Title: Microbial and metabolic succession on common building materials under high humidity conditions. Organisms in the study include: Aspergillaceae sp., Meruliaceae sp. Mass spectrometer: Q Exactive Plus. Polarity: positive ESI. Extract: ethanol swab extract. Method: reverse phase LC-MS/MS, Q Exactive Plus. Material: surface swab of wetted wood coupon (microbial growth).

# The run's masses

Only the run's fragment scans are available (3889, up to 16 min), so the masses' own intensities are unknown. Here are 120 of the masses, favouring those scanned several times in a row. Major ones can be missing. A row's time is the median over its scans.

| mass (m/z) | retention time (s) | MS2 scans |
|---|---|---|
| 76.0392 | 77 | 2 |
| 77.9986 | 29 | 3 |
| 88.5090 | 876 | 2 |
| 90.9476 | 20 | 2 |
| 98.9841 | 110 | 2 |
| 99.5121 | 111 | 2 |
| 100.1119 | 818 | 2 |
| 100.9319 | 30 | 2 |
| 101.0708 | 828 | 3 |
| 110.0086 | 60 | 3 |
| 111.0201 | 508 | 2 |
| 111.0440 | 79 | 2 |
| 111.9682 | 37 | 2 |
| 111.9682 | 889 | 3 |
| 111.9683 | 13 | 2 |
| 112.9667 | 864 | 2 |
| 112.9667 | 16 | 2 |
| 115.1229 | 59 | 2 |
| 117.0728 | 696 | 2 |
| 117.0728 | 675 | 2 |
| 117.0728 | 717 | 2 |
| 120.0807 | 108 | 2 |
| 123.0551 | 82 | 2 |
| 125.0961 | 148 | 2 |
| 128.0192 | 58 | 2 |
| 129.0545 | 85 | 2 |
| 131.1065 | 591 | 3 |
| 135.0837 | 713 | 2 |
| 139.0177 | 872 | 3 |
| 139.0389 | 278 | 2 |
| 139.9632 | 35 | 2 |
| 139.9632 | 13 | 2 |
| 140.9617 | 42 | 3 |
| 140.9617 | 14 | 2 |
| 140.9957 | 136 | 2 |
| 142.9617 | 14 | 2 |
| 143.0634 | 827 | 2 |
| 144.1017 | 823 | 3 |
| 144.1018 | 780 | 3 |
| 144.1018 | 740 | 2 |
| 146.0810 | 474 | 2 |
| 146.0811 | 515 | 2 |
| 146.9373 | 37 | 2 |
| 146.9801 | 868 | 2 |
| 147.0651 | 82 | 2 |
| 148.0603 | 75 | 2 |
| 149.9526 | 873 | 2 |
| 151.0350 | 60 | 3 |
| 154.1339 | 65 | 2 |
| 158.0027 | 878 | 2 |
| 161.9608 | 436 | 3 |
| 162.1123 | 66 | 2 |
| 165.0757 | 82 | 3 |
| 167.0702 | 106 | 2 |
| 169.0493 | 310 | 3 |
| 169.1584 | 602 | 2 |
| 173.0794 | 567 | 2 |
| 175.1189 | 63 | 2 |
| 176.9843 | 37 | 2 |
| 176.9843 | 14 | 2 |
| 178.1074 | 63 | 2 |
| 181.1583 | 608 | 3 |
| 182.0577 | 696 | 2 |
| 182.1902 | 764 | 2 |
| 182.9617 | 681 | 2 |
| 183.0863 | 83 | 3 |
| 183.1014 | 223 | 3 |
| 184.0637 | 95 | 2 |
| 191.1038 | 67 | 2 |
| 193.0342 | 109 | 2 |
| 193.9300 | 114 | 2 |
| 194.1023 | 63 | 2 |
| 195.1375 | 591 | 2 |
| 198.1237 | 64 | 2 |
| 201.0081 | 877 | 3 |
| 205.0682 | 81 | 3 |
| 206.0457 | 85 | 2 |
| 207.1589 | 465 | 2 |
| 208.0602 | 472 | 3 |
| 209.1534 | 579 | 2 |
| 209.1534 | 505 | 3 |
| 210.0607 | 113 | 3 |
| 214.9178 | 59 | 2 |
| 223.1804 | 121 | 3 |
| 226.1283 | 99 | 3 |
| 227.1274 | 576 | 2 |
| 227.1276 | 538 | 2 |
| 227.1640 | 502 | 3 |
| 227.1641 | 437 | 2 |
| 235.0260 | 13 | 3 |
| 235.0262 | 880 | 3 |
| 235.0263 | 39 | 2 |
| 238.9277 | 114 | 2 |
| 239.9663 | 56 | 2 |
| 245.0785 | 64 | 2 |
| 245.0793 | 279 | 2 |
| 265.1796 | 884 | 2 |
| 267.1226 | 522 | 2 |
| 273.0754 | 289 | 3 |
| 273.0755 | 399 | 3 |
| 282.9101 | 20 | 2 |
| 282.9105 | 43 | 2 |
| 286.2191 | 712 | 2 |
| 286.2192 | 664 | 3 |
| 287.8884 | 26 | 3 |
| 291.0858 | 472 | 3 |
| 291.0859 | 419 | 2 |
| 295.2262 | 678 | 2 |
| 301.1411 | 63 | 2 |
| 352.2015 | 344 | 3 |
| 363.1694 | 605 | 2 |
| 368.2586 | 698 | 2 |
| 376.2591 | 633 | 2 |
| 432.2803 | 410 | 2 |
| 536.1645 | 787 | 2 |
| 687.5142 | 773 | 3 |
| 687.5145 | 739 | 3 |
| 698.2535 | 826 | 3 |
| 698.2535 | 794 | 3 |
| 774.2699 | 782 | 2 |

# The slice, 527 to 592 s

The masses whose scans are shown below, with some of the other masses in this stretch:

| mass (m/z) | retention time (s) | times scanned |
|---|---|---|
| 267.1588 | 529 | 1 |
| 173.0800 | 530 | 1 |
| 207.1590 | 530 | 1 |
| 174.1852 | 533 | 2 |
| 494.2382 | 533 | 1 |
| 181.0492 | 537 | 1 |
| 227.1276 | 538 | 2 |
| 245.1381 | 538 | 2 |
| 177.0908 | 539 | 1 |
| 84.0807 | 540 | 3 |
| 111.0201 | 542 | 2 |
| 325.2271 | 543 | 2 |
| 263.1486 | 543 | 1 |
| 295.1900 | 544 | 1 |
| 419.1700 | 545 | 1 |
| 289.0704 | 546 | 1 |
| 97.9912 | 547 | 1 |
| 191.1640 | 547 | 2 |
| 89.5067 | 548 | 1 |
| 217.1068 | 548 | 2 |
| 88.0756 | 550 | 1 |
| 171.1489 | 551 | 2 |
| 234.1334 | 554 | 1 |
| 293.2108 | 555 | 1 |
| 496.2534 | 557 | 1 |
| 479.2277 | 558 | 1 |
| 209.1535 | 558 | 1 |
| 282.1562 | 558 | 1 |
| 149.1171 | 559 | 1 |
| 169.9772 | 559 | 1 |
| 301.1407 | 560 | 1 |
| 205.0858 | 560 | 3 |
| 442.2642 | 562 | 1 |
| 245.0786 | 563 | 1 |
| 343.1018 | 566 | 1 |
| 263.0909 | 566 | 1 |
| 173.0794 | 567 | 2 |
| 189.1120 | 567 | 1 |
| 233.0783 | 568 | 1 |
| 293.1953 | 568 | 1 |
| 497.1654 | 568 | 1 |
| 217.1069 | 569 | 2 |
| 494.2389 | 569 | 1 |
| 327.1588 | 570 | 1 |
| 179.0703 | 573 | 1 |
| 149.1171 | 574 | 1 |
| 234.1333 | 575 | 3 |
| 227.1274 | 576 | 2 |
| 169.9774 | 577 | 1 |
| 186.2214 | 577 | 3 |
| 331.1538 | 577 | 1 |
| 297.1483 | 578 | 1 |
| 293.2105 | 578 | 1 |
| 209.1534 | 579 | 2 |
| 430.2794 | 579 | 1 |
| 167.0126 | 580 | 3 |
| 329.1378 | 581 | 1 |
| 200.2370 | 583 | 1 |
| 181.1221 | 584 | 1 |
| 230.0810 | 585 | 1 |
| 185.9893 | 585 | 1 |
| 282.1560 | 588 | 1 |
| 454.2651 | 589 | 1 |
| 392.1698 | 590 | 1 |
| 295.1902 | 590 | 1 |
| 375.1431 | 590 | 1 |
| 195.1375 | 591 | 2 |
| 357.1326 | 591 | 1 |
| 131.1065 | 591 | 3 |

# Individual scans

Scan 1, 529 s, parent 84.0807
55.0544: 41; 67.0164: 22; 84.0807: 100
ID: The ion is C5H10N+.
Assigned peaks:
55.0544: C4H7+
84.0807: precursor

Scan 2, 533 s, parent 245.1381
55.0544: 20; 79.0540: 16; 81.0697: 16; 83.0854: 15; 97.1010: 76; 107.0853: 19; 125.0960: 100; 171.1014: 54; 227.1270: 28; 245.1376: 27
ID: The ion is C12H21O5+.
Assigned peaks:
55.0544: C4H7+
79.0540: C6H7+
81.0697: C6H9+
83.0854: C6H11+
97.1010: C7H13+
107.0853: C8H11+
125.0960: C8H13O+
171.1014: C9H15O3+
227.1270: C12H19O4+
245.1376: precursor

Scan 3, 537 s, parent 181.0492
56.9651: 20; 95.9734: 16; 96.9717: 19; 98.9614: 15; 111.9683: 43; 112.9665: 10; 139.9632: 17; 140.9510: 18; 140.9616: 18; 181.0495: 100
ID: Ion formula probably C9H9O4+. Another ion of the same compound would help confirm this. Some main peaks are unassigned, so the spectrum may be mixed.

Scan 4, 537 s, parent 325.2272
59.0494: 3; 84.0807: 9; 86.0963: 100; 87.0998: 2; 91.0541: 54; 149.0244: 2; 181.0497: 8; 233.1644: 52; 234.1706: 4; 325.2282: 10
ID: The ion is C21H29N2O+. Likely class: Carboxylic acids and derivatives.
Assigned peaks:
84.0807: C5H10N+
86.0963: C5H12N+
91.0541: C7H7+
233.1644: C14H21N2O+
325.2282: precursor

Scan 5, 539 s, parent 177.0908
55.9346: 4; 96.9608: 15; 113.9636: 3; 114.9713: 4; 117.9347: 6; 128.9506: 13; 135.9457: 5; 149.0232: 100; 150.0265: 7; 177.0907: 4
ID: The ion is C11H13O2+. A better scan would help confirm this. Some main peaks are unassigned, so the spectrum may be mixed.

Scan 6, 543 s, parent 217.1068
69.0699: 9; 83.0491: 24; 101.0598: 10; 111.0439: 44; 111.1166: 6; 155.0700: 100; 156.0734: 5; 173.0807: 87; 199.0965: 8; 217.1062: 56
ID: The ion is C10H17O5+.
Assigned peaks:
69.0699: C5H9+
83.0491: C5H7O+
101.0598: C5H9O2+
111.0439: C6H7O2+
111.1166: C8H15+
155.0700: C8H11O3+
173.0807: C8H13O4+
199.0965: C10H15O4+
217.1062: precursor

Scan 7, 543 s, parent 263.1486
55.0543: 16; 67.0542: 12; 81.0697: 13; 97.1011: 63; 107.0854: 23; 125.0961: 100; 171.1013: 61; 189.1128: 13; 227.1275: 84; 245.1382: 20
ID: C12H22O6, [M+H]+: MG 9:1;O2 or an isomer (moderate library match). (monoacylglycerol).
Assigned peaks:
55.0543: C4H7+
67.0542: C5H7+
81.0697: C6H9+
97.1011: C7H13+
107.0854: C8H11+
125.0961: C8H13O+
171.1013: C9H15O3+
189.1128: C9H17O4+
227.1275: C12H19O4+
245.1382: C12H21O5+

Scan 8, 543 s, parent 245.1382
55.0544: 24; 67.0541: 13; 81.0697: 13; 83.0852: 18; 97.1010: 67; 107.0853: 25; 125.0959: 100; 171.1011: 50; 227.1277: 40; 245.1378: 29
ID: Elutes with scan 7, and together they fit one molecule, C12H22O6, as [M+H]+ there and [M+H-H2O]+ here. So this ion is probably C12H21O5+.
Assigned peaks:
55.0544: C4H7+
67.0541: C5H7+
81.0697: C6H9+
83.0852: C6H11+
97.1010: C7H13+
107.0853: C8H11+
125.0959: C8H13O+
171.1011: C9H15O3+
227.1277: C12H19O4+
245.1378: precursor

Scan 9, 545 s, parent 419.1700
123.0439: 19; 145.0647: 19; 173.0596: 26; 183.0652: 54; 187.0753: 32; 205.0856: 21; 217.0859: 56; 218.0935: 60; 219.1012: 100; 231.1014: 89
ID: C22H27O8+; most likely C22H26O8 as [M+H]+. No structure assigned.
Assigned peaks:
123.0439: C7H7O2+
145.0647: C10H9O+
173.0596: C11H9O2+
183.0652: C9H11O4+
187.0753: C12H11O2+
205.0856: C12H13O3+
217.0859: C13H13O3+
218.0935: C13H14O3+•
219.1012: C13H15O3+
231.1014: C14H15O3+

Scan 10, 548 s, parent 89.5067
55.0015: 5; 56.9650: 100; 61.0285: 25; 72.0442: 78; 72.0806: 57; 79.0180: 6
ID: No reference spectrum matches. No confident formula.

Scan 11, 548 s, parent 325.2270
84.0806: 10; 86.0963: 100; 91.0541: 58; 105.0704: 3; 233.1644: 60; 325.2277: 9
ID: The ion is C21H29N2O+. Likely class: Carboxylic acids and derivatives.
Assigned peaks:
84.0806: C5H10N+
86.0963: C5H12N+
91.0541: C7H7+
233.1644: C14H21N2O+
325.2277: precursor

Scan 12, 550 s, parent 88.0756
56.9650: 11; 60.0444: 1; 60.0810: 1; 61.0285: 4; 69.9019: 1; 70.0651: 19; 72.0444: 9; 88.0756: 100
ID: C4H10NO+; most likely C4H9NO as [M+H]+. No structure assigned.
Candidates for C4H9NO [M+H]+, with the chance of each:
Dimethylacetamide, CC(=O)N(C)C (18%)
Butyramide, CCCC(N)=O (11%)
2-(1-Aziridinyl)ethanol, OCCN1CC1 (10%)
Isobutyramide, CC(C)C(N)=O (7%)
N-ethylacetamide, CCNC(C)=O (3%)
other (51%)
Assigned peaks:
60.0810: C3H10N+
70.0651: C4H8N+
72.0444: C3H6NO+
88.0756: precursor

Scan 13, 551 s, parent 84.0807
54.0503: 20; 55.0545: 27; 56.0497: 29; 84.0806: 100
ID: The ion is C5H10N+.
Candidates for C5H9N [M+H]+, with the chance of each:
Pentanenitrile, CCCCC#N (17%)
other (83%)
Assigned peaks:
55.0545: C4H7+
56.0497: C3H6N+
84.0806: precursor

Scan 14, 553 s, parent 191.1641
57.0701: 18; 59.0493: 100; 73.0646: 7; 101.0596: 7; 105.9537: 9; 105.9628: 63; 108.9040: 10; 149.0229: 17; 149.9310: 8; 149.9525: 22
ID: C10H23O3+; most likely C10H22O3 as [M+H]+. No structure assigned. Likely class: Organooxygen compounds.
Candidates for C10H22O3 [M+H]+, with the chance of each:
1-(1-butoxypropan-2-yloxy)propan-2-ol, CCCCOCC(C)OCC(C)O (20%)
2-(2-butoxypropoxy)propan-1-ol, CCCCOC(C)COC(C)CO (4%)
other (76%)
Assigned peaks:
57.0701: C4H9+
59.0493: C3H7O+
73.0646: C4H9O+
101.0596: C5H9O2+

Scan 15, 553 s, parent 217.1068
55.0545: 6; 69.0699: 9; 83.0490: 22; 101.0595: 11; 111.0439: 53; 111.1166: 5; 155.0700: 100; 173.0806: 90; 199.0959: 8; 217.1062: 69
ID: The ion is C10H17O5+.
Assigned peaks:
55.0545: C4H7+
69.0699: C5H9+
83.0490: C5H7O+
101.0595: C5H9O2+
111.0439: C6H7O2+
111.1166: C8H15+
155.0700: C8H11O3+
173.0806: C8H13O4+
199.0959: C10H15O4+
217.1062: precursor

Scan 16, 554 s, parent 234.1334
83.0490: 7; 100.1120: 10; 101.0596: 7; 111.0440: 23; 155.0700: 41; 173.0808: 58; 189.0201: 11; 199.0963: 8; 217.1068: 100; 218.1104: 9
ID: The ion is C10H20NO5+.
Assigned peaks:
83.0490: C5H7O+
101.0596: C5H9O2+
111.0440: C6H7O2+
155.0700: C8H11O3+
173.0808: C8H13O4+
199.0963: C10H15O4+
217.1068: C10H17O5+

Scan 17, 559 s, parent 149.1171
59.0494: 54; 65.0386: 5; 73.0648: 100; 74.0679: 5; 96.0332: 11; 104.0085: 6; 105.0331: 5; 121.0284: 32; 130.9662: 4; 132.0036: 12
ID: C7H17O3+; most likely C7H16O3 as [M+H]+. No structure assigned. Likely class: Organooxygen compounds.
Candidates for C7H16O3 [M+H]+, with the chance of each:
1-(1-methoxypropan-2-yloxy)propan-2-ol, COCC(C)OCC(C)O (8%)
2-(2-methoxypropoxy)propan-1-ol, COC(C)COC(C)CO (3%)
1-(2-methoxypropoxy)propan-2-ol, COC(C)COCC(C)O (3%)
other (86%)
Assigned peaks:
59.0494: C3H7O+
65.0386: C5H5+
73.0648: C4H9O+

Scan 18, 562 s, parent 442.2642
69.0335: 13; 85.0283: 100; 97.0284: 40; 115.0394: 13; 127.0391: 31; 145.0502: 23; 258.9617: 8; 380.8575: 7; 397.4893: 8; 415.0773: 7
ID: C19H40NO10+; most likely C19H36O10 as [M+NH4]+. No structure assigned.
Assigned peaks:
69.0335: C4H5O+
85.0283: C4H5O2+
97.0284: C5H5O2+
115.0394: C5H7O3+
127.0391: C6H7O3+
145.0502: C6H9O4+

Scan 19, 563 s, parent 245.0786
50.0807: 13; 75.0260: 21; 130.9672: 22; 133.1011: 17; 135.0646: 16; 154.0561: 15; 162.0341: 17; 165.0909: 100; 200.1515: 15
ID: Likely Diethyl phthalate, CCOC(=O)c1ccccc1C(=O)OCC (C12H14O4, [M+Na]+). Likely class: Benzene and substituted derivatives. Another ion of the same compound would help confirm this.
Assigned peaks:
133.1011: C10H13+
135.0646: C5H11O4+
165.0909: C10H13O2+

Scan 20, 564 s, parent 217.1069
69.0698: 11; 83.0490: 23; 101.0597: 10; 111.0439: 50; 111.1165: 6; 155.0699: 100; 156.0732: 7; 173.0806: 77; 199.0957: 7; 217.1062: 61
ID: The ion is C10H17O5+.
Assigned peaks:
69.0698: C5H9+
83.0490: C5H7O+
101.0597: C5H9O2+
111.0439: C6H7O2+
111.1165: C8H15+
155.0699: C8H11O3+
173.0806: C8H13O4+
199.0957: C10H15O4+
217.1062: precursor

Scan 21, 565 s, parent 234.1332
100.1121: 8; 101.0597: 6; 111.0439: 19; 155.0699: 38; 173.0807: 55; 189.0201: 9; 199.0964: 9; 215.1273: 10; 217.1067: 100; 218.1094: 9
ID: The ion is C10H20NO5+.
Assigned peaks:
101.0597: C5H9O2+
111.0439: C6H7O2+
155.0699: C8H11O3+
173.0807: C8H13O4+
199.0964: C10H15O4+
217.1067: C10H17O5+

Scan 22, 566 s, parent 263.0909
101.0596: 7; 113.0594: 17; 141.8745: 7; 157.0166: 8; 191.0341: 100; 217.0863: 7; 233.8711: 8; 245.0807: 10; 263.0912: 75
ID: C14H15O5+; most likely C14H14O5 as [M+H]+. No structure assigned.
Candidates for C14H14O5 [M+H]+, with the chance of each:
Khellactone, CC1(C)Oc2ccc3ccc(=O)oc3c2C(O)C1O (26%)
Rutaretin, CC(C)(O)C1Cc2cc3ccc(=O)oc3c(O)c2O1 (11%)
CC1(C)Oc2ccc3c(=O)ccoc3c2C(O)C1O (9%)
Smyrindiol, CC(C)(O)C1Oc2cc3oc(=O)ccc3cc2C1O (5%)
CC1(C)Oc2cc3oc(=O)ccc3cc2C(O)C1O (3%)
other (46%)
Assigned peaks:
101.0596: C5H9O2+
113.0594: C6H9O2+
191.0341: C10H7O4+
217.0863: C13H13O3+
245.0807: C14H13O4+
263.0912: precursor

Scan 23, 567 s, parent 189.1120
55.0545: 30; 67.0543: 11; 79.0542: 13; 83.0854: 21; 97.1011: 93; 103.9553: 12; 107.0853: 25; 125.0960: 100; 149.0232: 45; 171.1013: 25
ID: Putatively Azelaic acid (C9H16O4, [M+H]+): O=C(O)CCCCCCCC(=O)O. Class: Lipids and lipid-like molecules > Fatty Acyls.
Assigned peaks:
55.0545: C4H7+
67.0543: C5H7+
79.0542: C6H7+
83.0854: C6H11+
97.1011: C7H13+
107.0853: C8H11+
125.0960: C8H13O+
171.1013: C9H15O3+

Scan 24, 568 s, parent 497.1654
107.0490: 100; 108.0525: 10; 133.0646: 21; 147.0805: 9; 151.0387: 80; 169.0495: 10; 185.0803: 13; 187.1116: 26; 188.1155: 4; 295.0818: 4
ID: C23H29O12+; most likely C23H28O12 as [M+H]+. No structure assigned. Likely class: Tannins.
Candidates for C23H28O12 [M+H]+, with the chance of each:
COc1cc(C(=O)OCC2OC(Oc3cc(OC)c(OC)c(OC)c3)C(O)C(O)C2O)ccc1O (13%)
other (87%)
Assigned peaks:
107.0490: C7H7O+
133.0646: C9H9O+
147.0805: C10H11O+
151.0387: C8H7O3+
169.0495: C8H9O4+
185.0803: C9H13O4+
187.1116: C13H15O+
295.0818: C14H15O7+

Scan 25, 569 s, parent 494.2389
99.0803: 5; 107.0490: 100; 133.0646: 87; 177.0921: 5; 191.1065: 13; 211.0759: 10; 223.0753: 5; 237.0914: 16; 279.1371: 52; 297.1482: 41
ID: C25H36NO9+; most likely C25H32O9 as [M+NH4]+. No structure assigned.
Assigned peaks:
99.0803: C6H11O+
107.0490: C7H7O+
133.0646: C9H9O+
191.1065: C12H15O2+
211.0759: C14H11O2+
223.0753: C15H11O2+
237.0914: C16H13O2+
297.1482: C19H21O3+

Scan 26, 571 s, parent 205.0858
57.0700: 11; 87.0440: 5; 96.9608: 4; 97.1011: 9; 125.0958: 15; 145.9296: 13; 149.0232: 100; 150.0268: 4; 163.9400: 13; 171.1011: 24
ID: The ion is C12H13O3+.
Assigned peaks:
57.0700: C4H9+
87.0440: C4H7O2+
149.0232: C8H5O3+

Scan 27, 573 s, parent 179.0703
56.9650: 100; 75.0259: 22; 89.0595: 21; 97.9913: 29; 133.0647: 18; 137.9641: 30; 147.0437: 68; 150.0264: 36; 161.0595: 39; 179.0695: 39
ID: C10H11O3+; most likely C10H10O3 as [M+H]+. No structure assigned. Some main peaks are unassigned, so the spectrum may be mixed.

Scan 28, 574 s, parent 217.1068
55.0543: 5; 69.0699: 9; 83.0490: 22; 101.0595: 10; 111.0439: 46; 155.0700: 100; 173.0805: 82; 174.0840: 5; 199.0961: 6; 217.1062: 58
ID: The ion is C10H17O5+.
Assigned peaks:
55.0543: C4H7+
69.0699: C5H9+
83.0490: C5H7O+
101.0595: C5H9O2+
111.0439: C6H7O2+
155.0700: C8H11O3+
173.0805: C8H13O4+
199.0961: C10H15O4+
217.1062: precursor

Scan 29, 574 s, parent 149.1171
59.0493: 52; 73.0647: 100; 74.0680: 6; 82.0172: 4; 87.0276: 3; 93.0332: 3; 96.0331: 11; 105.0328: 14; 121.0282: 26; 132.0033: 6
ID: C7H17O3+; most likely C7H16O3 as [M+H]+. No structure assigned. Likely class: Organooxygen compounds.
Assigned peaks:
59.0493: C3H7O+
73.0647: C4H9O+

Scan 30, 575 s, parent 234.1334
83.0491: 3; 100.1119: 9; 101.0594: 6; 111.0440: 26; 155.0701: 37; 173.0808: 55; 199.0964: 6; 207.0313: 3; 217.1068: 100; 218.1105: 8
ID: The ion is C10H20NO5+.
Assigned peaks:
101.0594: C5H9O2+
111.0440: C6H7O2+
155.0701: C8H11O3+
173.0808: C8H13O4+
199.0964: C10H15O4+
217.1068: C10H17O5+

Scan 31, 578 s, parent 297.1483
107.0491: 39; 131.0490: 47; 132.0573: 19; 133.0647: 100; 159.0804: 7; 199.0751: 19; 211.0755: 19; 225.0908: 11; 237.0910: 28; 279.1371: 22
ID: The ion is C19H21O3+.
Assigned peaks:
107.0491: C7H7O+
131.0490: C9H7O+
132.0573: C9H8O+•
133.0647: C9H9O+
159.0804: C11H11O+
199.0751: C13H11O2+
211.0755: C14H11O2+
225.0908: C15H13O2+
237.0910: C16H13O2+
279.1371: C19H19O2+

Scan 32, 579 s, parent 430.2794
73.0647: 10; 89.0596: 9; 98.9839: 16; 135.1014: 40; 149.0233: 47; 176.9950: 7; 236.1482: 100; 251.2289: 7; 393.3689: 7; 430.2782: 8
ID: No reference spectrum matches. No confident formula. Fragments with one fitting formula: 135.1014 C6H15O3+, 89.0596 C4H9O2+, 73.0647 C4H9O+.

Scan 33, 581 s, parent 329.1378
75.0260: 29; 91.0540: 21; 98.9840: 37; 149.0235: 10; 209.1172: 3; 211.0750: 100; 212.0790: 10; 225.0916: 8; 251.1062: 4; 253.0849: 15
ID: C19H21O5+; most likely C19H20O5 as [M+H]+. No structure assigned.
Assigned peaks:
91.0540: C7H7+
149.0235: C8H5O3+
211.0750: C14H11O2+
225.0916: C15H13O2+
251.1062: C17H15O2+
253.0849: C16H13O3+

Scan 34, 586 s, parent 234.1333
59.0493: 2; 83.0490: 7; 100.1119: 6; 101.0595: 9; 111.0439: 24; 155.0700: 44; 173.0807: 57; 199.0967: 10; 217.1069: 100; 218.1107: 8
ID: The ion is C10H20NO5+.
Assigned peaks:
83.0490: C5H7O+
101.0595: C5H9O2+
111.0439: C6H7O2+
155.0700: C8H11O3+
173.0807: C8H13O4+
199.0967: C10H15O4+
217.1069: C10H17O5+

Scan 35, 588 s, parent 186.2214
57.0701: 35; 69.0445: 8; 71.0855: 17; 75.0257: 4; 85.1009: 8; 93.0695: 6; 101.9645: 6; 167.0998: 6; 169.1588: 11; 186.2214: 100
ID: The ion is C12H28N+. Likely class: Organonitrogen compounds.
Assigned peaks:
57.0701: C4H9+
71.0855: C5H11+
85.1009: C6H13+
186.2214: precursor

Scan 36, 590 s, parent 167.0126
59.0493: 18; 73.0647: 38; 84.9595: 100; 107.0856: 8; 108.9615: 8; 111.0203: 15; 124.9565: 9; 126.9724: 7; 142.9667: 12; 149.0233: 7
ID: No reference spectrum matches. No confident formula. Fragments with one fitting formula: 59.0493 C3H7O+.

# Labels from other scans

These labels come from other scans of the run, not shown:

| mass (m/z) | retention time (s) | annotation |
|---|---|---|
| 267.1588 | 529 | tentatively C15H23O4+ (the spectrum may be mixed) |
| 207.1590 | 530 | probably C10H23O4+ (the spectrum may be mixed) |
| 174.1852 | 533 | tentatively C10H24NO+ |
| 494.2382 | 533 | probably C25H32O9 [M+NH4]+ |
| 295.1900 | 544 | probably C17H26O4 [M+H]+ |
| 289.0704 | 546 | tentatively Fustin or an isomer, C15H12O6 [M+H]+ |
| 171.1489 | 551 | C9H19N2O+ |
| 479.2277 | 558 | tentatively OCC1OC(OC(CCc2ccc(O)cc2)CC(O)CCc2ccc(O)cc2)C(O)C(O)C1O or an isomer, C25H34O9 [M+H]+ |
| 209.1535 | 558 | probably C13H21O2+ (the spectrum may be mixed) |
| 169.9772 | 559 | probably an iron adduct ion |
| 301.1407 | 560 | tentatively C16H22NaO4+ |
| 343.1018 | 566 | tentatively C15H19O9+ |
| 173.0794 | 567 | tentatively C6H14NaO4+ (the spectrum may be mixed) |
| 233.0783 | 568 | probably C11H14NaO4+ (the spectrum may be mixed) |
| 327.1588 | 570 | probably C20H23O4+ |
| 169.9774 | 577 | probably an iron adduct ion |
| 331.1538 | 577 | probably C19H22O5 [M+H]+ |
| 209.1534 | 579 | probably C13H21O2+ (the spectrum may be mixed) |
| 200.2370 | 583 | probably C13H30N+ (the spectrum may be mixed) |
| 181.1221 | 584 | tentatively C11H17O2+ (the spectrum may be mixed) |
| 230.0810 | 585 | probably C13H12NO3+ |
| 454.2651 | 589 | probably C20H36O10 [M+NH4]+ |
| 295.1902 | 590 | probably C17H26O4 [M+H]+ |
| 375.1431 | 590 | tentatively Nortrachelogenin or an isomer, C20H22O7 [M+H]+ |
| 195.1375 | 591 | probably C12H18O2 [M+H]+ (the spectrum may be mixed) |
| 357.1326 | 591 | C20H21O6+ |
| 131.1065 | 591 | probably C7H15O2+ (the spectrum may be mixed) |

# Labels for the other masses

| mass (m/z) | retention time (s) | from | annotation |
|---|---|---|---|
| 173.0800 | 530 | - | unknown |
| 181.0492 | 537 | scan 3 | tentatively C9H9O4+ (the spectrum may be mixed) |
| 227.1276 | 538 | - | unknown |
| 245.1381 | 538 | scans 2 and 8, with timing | probably [M+H-H2O]+ of the molecule that gives 263.1486 (tentatively MG 9:1;O2 or an isomer) |
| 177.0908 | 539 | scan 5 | probably C11H13O2+ (the spectrum may be mixed) |
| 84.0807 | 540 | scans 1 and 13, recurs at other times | C5H10N+ (perhaps background, or a peak's tail) |
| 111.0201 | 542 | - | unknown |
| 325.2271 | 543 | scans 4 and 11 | C21H29N2O+ |
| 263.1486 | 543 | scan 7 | tentatively MG 9:1;O2 or an isomer, C12H22O6 [M+H]+ |
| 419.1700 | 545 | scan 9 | probably C22H26O8 [M+H]+ |
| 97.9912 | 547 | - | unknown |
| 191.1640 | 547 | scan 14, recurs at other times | probably C10H22O3 [M+H]+ (perhaps background, or a peak's tail) |
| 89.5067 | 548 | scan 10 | unknown |
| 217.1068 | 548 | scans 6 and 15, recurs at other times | C10H17O5+ (perhaps background, or a peak's tail) |
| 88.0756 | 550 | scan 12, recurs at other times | probably C4H9NO [M+H]+ (perhaps background, or a peak's tail) |
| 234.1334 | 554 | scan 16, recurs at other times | C10H20NO5+ (perhaps background, or a peak's tail) |
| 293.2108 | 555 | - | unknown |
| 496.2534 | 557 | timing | probably [M+NH4]+ of the molecule that gives 479.2277 (C25H34O9) |
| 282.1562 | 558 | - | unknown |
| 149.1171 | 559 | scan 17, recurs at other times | probably C7H16O3 [M+H]+ (perhaps background, or a peak's tail) |
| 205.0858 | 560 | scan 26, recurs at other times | C12H13O3+ (perhaps background, or a peak's tail) |
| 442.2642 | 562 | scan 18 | probably C19H36O10 [M+NH4]+ |
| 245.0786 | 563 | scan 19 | likely Diethyl phthalate, C12H14O4 [M+Na]+, usually a lab contaminant |
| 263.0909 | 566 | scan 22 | probably C14H14O5 [M+H]+ |
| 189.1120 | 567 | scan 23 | putatively Azelaic acid, C9H16O4 [M+H]+ |
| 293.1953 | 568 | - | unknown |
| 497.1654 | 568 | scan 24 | probably C23H28O12 [M+H]+ |
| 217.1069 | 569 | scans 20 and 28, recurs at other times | C10H17O5+ (perhaps background, or a peak's tail) |
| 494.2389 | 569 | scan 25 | probably C25H32O9 [M+NH4]+ |
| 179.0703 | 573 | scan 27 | probably C10H10O3 [M+H]+ (the spectrum may be mixed) |
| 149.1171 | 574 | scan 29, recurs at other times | probably C7H16O3 [M+H]+ (perhaps background, or a peak's tail) |
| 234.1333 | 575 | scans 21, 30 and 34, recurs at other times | C10H20NO5+ (perhaps background, or a peak's tail) |
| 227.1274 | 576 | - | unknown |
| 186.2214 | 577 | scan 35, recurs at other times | C12H28N+ (perhaps background, or a peak's tail) |
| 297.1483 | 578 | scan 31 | C19H21O3+ |
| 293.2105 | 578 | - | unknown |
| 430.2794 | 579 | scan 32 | unknown |
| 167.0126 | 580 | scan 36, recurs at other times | unknown (perhaps background, or a peak's tail) |
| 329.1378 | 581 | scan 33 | probably C19H20O5 [M+H]+ |
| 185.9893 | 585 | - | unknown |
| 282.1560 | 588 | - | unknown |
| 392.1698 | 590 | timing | probably [M+NH4]+ of the molecule that gives 375.1431 (tentatively Nortrachelogenin or an isomer) |

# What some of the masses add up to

- At 543 s, 2 masses probably come from one molecule, tentatively MG 9:1;O2 or an isomer (C12H22O6): 263.1486 [M+H]+ and 245.1381 [M+H-H2O]+.
- At 558 s, 2 masses probably come from one molecule, tentatively OCC1OC(OC(CCc2ccc(O)cc2)CC(O)CCc2ccc(O)cc2)C(O)C(O)C1O or an isomer (C25H34O9): 479.2277 [M+H]+ and 496.2534 [M+NH4]+.
- At 590 s, 2 masses probably come from one molecule, tentatively Nortrachelogenin or an isomer (C20H22O7): 375.1431 [M+H]+ and 392.1698 [M+NH4]+.